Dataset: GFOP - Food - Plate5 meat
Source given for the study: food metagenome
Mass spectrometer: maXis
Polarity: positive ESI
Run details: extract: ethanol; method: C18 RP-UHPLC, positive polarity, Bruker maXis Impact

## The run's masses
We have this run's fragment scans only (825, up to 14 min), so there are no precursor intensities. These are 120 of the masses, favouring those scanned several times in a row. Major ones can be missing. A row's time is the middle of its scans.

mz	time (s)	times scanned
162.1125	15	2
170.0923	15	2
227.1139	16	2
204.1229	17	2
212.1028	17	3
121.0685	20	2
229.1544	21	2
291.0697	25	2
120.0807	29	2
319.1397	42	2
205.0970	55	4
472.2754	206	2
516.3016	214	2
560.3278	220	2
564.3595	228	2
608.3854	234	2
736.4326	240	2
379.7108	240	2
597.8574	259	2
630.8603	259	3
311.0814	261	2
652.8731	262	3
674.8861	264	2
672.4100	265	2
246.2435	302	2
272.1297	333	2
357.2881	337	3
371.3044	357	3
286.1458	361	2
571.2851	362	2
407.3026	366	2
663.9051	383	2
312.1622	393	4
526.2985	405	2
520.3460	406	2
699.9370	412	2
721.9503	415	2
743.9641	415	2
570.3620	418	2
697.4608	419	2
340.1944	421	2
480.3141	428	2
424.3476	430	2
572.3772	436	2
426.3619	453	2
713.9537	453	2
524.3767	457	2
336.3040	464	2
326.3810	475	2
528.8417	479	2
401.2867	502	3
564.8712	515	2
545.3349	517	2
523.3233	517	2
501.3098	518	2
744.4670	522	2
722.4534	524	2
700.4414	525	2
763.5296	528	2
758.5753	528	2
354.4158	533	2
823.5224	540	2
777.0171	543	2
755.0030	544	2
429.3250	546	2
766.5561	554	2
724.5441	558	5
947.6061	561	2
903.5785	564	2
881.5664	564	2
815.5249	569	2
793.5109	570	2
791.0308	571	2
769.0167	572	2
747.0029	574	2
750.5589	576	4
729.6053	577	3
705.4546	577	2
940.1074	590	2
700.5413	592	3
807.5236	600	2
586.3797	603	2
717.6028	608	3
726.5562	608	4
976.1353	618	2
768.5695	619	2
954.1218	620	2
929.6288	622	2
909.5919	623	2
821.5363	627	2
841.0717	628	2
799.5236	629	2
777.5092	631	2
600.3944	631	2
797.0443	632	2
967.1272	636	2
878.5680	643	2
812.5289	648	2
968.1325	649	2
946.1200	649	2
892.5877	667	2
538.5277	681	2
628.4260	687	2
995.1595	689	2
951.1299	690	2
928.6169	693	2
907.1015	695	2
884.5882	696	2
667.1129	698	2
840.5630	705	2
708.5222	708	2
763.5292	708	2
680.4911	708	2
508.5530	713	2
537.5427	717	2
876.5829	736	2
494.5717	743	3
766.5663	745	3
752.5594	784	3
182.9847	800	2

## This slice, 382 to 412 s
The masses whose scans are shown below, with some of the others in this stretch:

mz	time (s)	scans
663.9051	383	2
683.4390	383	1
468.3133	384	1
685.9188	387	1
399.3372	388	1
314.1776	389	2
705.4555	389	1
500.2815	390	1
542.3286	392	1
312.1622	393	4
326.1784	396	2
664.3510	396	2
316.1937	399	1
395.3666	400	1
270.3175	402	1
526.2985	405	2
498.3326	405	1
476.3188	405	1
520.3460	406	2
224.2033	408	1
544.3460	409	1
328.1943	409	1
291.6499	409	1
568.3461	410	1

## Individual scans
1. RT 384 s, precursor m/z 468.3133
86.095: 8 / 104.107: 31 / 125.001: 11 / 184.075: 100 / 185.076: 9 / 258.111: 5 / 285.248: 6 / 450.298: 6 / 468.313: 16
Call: The ion is C22H47NO7P+. Class: Glycerophospholipids.
Annotated peaks:
468.313: C22H47NO7P+ precursor
450.298: C22H45NO6P+ (H2O lost)
258.111: C8H21NO6P+
125.001: C2H6O4P+
104.107: C5H14NO+

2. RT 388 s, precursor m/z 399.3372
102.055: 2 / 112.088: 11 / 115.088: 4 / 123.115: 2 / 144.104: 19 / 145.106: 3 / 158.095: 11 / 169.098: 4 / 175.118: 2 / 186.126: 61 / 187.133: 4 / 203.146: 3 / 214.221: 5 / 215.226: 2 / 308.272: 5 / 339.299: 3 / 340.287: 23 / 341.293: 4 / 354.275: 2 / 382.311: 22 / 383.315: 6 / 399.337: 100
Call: Ion C21H43N4O3+, likely [M+H]+ of C21H42N4O3; structure open. Class: Carboxylic acids and derivatives.
Annotated peaks:
399.337: C21H43N4O3+ precursor
382.311: C21H40N3O3+ (NH3 lost)
340.287: C20H38NO3+ (CH5N3 lost)
339.299: C20H39N2O2+ (CH4N2O lost)
308.272: C18H34N3O+ (C3H9NO2 lost)
187.133: C10H19O3+
169.098: C8H13N2O2+
115.088: C5H11N2O+
Possible structures for C21H42N4O3 [M+H]+ (probability):
CCCCCCCCCCCCC(=O)NC(CCCN=C(N)N)C(=O)OCC (in silico), p=0.19
other, p=0.81

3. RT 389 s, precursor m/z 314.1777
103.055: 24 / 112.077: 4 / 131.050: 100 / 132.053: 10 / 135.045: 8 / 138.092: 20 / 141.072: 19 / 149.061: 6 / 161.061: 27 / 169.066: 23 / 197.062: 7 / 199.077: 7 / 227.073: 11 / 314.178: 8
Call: The ion is C19H24NO3+. Class: Benzodioxoles.
Annotated peaks:
314.178: C19H24NO3+ precursor
199.077: C13H11O2+
197.062: C13H9O2+
169.066: C12H9O+
161.061: C10H9O2+
149.061: C9H9O2+
141.072: C11H9+
138.092: C8H12NO+
135.045: C8H7O2+
131.050: C9H7O+
103.055: C8H7+

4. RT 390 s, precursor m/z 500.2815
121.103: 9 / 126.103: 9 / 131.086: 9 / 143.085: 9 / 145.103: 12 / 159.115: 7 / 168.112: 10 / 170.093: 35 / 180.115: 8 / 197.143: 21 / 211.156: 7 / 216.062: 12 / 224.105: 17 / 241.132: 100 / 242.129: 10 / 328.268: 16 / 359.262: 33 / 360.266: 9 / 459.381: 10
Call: A weak lead: LPE 20:5, C25H42NO7P, [M+H]+. A better scan would help confirm this.
Annotated peaks:
359.262: C23H35O3+
216.062: C5H15NO6P+
170.093: C5H17NO3P+
143.085: C11H11+
131.086: C10H11+

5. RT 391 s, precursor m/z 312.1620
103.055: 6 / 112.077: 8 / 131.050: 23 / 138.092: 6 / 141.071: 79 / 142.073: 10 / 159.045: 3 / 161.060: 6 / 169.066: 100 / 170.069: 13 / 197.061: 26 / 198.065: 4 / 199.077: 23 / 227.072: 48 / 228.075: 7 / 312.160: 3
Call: Best ion formula, uncertain: C16H26NO3S+.
Annotated peaks:
312.160: C16H26NO3S+ precursor
169.066: C12H9O+
161.060: C10H9O2+
141.071: C11H9+
138.092: C8H12NO+
131.050: C9H7O+
112.077: C6H10NO+
103.055: C8H7+

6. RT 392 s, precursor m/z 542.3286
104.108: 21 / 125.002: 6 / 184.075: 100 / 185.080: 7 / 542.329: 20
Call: Probably LPC 20:5, C28H48NO7P, as [M+H]+.
Annotated peaks:
542.329: C28H49NO7P+ precursor
104.108: C5H14NO+

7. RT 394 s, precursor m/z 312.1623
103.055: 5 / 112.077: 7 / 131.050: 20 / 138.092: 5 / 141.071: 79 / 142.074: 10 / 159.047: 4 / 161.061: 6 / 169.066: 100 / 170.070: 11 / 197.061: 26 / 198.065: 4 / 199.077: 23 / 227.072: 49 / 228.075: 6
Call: Best ion formula, uncertain: C16H26NO3S+.
Annotated peaks:
227.072: C11H15O3S+ (C5H11N lost)
199.077: C10H15O2S+
169.066: C12H9O+
161.061: C10H9O2+
141.071: C11H9+
138.092: C8H12NO+
131.050: C9H7O+
112.077: C6H10NO+
103.055: C8H7+

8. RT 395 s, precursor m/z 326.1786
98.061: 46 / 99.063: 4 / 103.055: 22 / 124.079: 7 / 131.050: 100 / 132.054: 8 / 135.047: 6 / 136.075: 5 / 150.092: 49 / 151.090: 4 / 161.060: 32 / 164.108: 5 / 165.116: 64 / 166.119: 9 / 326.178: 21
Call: Ion C20H24NO3+, likely [M+H]+ of C20H23NO3; structure open. A better scan would help confirm this.
Annotated peaks:
326.178: C20H24NO3+ precursor
164.108: C10H14NO+
161.060: C10H9O2+
150.092: C9H12NO+
136.075: C8H10NO+
131.050: C9H7O+
103.055: C8H7+
98.061: C5H8NO+
Possible structures for C20H23NO3 [M+H]+ (probability):
O=C(C=CC=CCCC=Cc1ccc2c(c1)OCO2)N1CCCC1, p=0.46
other, p=0.54

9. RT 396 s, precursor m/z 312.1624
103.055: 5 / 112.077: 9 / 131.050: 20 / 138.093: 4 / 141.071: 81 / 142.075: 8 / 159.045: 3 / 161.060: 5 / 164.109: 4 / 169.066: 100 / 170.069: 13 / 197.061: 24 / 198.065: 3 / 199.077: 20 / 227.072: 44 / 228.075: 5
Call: Best ion formula, uncertain: C16H26NO3S+.
Annotated peaks:
227.072: C11H15O3S+ (C5H11N lost)
169.066: C12H9O+
161.060: C10H9O2+
141.071: C11H9+
131.050: C9H7O+
112.077: C6H10NO+
103.055: C8H7+

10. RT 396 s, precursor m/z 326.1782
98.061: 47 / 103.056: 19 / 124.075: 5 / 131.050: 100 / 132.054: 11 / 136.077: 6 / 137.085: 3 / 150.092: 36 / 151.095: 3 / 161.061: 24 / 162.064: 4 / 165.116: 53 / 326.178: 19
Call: Ion C20H24NO3+, likely [M+H]+ of C20H23NO3; structure open. A better scan would help confirm this.
Annotated peaks:
326.178: C20H24NO3+ precursor
161.061: C10H9O2+
150.092: C9H12NO+
136.077: C8H10NO+
131.050: C9H7O+
124.075: C7H10NO+
103.056: C8H7+
98.061: C5H8NO+
Possible structures for C20H23NO3 [M+H]+ (probability):
O=C(C=CC=CCCC=Cc1ccc2c(c1)OCO2)N1CCCC1, p=0.46
other, p=0.54

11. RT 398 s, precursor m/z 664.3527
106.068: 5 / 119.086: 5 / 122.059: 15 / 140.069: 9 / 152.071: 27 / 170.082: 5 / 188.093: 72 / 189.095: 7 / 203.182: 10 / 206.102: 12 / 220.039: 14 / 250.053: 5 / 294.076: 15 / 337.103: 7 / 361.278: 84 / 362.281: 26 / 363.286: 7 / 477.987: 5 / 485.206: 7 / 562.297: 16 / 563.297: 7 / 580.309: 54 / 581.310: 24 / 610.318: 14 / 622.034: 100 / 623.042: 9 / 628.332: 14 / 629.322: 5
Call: Ion C31H55NO12P+, likely [M+H]+ of C31H54NO12P; structure open.
Annotated peaks:
610.318: C31H49NO9P+ (3 H2O lost)
563.297: C27H48O10P+
250.053: C15H8NO3+
206.102: C8H16NO5+
203.182: C15H23+
188.093: C8H14NO4+
170.082: C8H12NO3+
152.071: C8H10NO2+
140.069: C7H10NO2+
122.059: C7H8NO+
119.086: C9H11+
Possible structures for C31H54NO12P [M+H]+ (probability):
CCCCCC=CCC=CCC=CCC=CCCCC(=O)OC(CO)COP(=O)(O)OCCNCC1(O)OCC(O)C(O)C1O (in silico), p=0.13
CCCCCC=CCC=CCC=CCC=CCCCC(=O)OCC(O)COP(=O)(O)OCCNCC1(O)OCC(O)C(O)C1O (in silico), p=0.06
other, p=0.81

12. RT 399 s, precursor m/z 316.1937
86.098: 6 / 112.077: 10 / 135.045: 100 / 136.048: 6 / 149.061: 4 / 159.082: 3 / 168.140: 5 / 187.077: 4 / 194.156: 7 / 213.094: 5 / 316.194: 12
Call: C19H25NO3, [M+H]+: piperettine or an isomer (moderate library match). c12ccc(C=CCCCCC(=O)N3CCCCC3)cc1OCO2. Class: Organoheterocyclic compounds / Benzodioxoles.
Annotated peaks:
316.194: C19H26NO3+ precursor
194.156: C12H20NO+
187.077: C12H11O2+
135.045: C8H7O2+
112.077: C6H10NO+

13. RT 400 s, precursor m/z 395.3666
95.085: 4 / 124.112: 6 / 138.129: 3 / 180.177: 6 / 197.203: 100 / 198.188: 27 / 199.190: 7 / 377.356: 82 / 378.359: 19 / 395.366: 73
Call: Best ion formula, uncertain: C24H47N2O2+.
Annotated peaks:
395.366: C24H47N2O2+ precursor
377.356: C24H45N2O+ (H2O lost)
197.203: C12H25N2+
124.112: C8H14N+
Possible structures for C24H46N2O2 [M+H]+ (probability):
1,14-diazacyclohexacosane-2,15-dione, O=C1CCCCCCCCCCCNC(=O)CCCCCCCCCCCN1, p=0.35
other, p=0.65

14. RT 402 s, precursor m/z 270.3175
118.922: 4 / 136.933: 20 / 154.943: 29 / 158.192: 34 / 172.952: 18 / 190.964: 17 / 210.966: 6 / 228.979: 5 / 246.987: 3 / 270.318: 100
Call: The ion is C18H40N+. A better scan would help confirm this. Much of the strong signal is not assigned to this ion.

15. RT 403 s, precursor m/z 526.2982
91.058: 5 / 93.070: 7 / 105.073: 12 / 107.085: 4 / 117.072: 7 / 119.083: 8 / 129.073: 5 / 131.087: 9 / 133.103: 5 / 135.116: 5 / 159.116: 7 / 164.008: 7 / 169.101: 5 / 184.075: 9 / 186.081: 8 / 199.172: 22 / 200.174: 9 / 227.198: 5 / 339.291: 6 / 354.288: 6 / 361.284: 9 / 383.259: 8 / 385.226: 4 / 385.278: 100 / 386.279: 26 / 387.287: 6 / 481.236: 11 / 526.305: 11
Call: Best ion formula, uncertain: C27H45NO7P+. A better scan would help confirm this. Much of the strong signal is not assigned to this ion.

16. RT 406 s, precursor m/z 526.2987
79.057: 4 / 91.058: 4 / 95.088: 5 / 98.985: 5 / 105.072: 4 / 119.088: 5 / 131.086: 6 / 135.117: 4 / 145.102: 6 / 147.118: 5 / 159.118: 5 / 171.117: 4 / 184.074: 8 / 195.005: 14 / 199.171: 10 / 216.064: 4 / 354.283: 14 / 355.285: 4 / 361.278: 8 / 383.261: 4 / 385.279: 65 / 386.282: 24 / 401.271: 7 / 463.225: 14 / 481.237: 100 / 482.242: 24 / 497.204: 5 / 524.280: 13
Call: The ion is C27H45NO7P+. Class: Glycerophospholipids. A better scan would help confirm this.
Annotated peaks:
481.237: C25H38O7P+ (C2H7N lost)
463.225: C25H36O6P+
383.261: C25H35O3+
354.283: C24H36NO+
199.171: C12H23O2+
195.005: C5H8O6P+
171.117: C13H15+
159.118: C12H15+
147.118: C11H15+
145.102: C11H13+
135.117: C10H15+
131.086: C10H11+
98.985: H4O4P+

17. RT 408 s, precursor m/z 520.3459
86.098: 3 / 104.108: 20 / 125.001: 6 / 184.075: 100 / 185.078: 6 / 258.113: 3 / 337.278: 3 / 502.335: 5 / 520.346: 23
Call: Ion C26H51NO7P+, likely [M+H]+ of C26H50NO7P; structure open. Class: Glycerophospholipids.
Annotated peaks:
520.346: C26H51NO7P+ precursor
125.001: C2H6O4P+
104.108: C5H14NO+

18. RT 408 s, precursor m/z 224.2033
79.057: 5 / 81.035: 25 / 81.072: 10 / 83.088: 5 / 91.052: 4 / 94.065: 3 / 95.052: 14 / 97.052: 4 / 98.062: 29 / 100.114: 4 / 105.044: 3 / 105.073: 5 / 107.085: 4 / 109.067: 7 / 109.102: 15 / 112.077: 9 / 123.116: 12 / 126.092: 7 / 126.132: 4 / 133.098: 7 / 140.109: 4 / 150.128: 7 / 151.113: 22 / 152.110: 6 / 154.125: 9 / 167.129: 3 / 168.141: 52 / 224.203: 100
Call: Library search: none. No formula scored well. Mass differences fit C4H8 to 168.141. Fragments with one fitting formula: 150.128 C10H16N+, 112.077 C6H10NO+, 109.102 C8H13+, 81.035 C5H5O+.

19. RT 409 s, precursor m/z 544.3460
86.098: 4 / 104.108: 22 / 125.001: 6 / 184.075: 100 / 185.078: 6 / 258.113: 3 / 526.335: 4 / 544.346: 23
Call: Probably LPC 20:4, C28H50NO7P, as [M+H]+.
Annotated peaks:
544.346: C28H51NO7P+ precursor
125.001: C2H6O4P+
104.108: C5H14NO+

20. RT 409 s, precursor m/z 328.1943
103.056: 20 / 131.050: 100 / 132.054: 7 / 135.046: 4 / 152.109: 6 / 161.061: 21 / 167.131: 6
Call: Best ion formula, uncertain: C20H26NO3+. A better scan would help confirm this.
Annotated peaks:
161.061: C10H9O2+
131.050: C9H7O+
103.056: C8H7+

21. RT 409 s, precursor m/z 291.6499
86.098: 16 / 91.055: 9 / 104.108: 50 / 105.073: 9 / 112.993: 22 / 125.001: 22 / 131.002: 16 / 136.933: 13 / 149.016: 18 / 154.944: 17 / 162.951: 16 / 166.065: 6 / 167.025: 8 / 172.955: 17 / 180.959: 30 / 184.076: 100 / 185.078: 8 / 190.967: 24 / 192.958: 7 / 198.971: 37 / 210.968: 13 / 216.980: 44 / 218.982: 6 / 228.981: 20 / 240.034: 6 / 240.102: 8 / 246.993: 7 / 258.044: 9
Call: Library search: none. No formula scored well. Fragments with one fitting formula: 91.055 C7H7+, 86.098 C5H12N+.

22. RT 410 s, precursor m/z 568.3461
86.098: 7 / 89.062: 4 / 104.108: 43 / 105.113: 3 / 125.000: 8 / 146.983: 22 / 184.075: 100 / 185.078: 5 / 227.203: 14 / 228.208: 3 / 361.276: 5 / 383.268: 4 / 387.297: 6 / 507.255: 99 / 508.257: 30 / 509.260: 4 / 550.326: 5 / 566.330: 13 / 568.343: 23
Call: Probably LPC 22:6, C30H50NO7P, as [M+H]+.

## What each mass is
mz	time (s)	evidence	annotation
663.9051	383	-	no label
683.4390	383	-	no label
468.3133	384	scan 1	C22H47NO7P+
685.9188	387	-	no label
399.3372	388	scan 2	probably C21H42N4O3 [M+H]+
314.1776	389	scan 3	C19H24NO3+
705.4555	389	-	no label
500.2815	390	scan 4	tentatively LPE 20:5, C25H42NO7P [M+H]+
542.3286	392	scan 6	likely LPC 20:5, C28H48NO7P [M+H]+
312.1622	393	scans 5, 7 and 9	tentatively C16H26NO3S+
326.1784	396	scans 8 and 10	probably C20H23NO3 [M+H]+
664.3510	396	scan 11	probably C31H54NO12P [M+H]+
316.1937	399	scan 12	tentatively piperettine or an isomer, C19H25NO3 [M+H]+
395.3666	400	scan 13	tentatively C24H47N2O2+
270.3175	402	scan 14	probably C18H40N+ (the spectrum may be mixed)
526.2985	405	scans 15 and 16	tentatively C27H45NO7P+ (the spectrum may be mixed)
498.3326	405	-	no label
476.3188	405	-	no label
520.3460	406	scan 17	probably C26H50NO7P [M+H]+
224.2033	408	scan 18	no label
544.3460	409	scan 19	likely LPC 20:4, C28H50NO7P [M+H]+
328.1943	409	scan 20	tentatively C20H26NO3+
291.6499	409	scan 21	no label
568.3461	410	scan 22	likely LPC 22:6, C30H50NO7P [M+H]+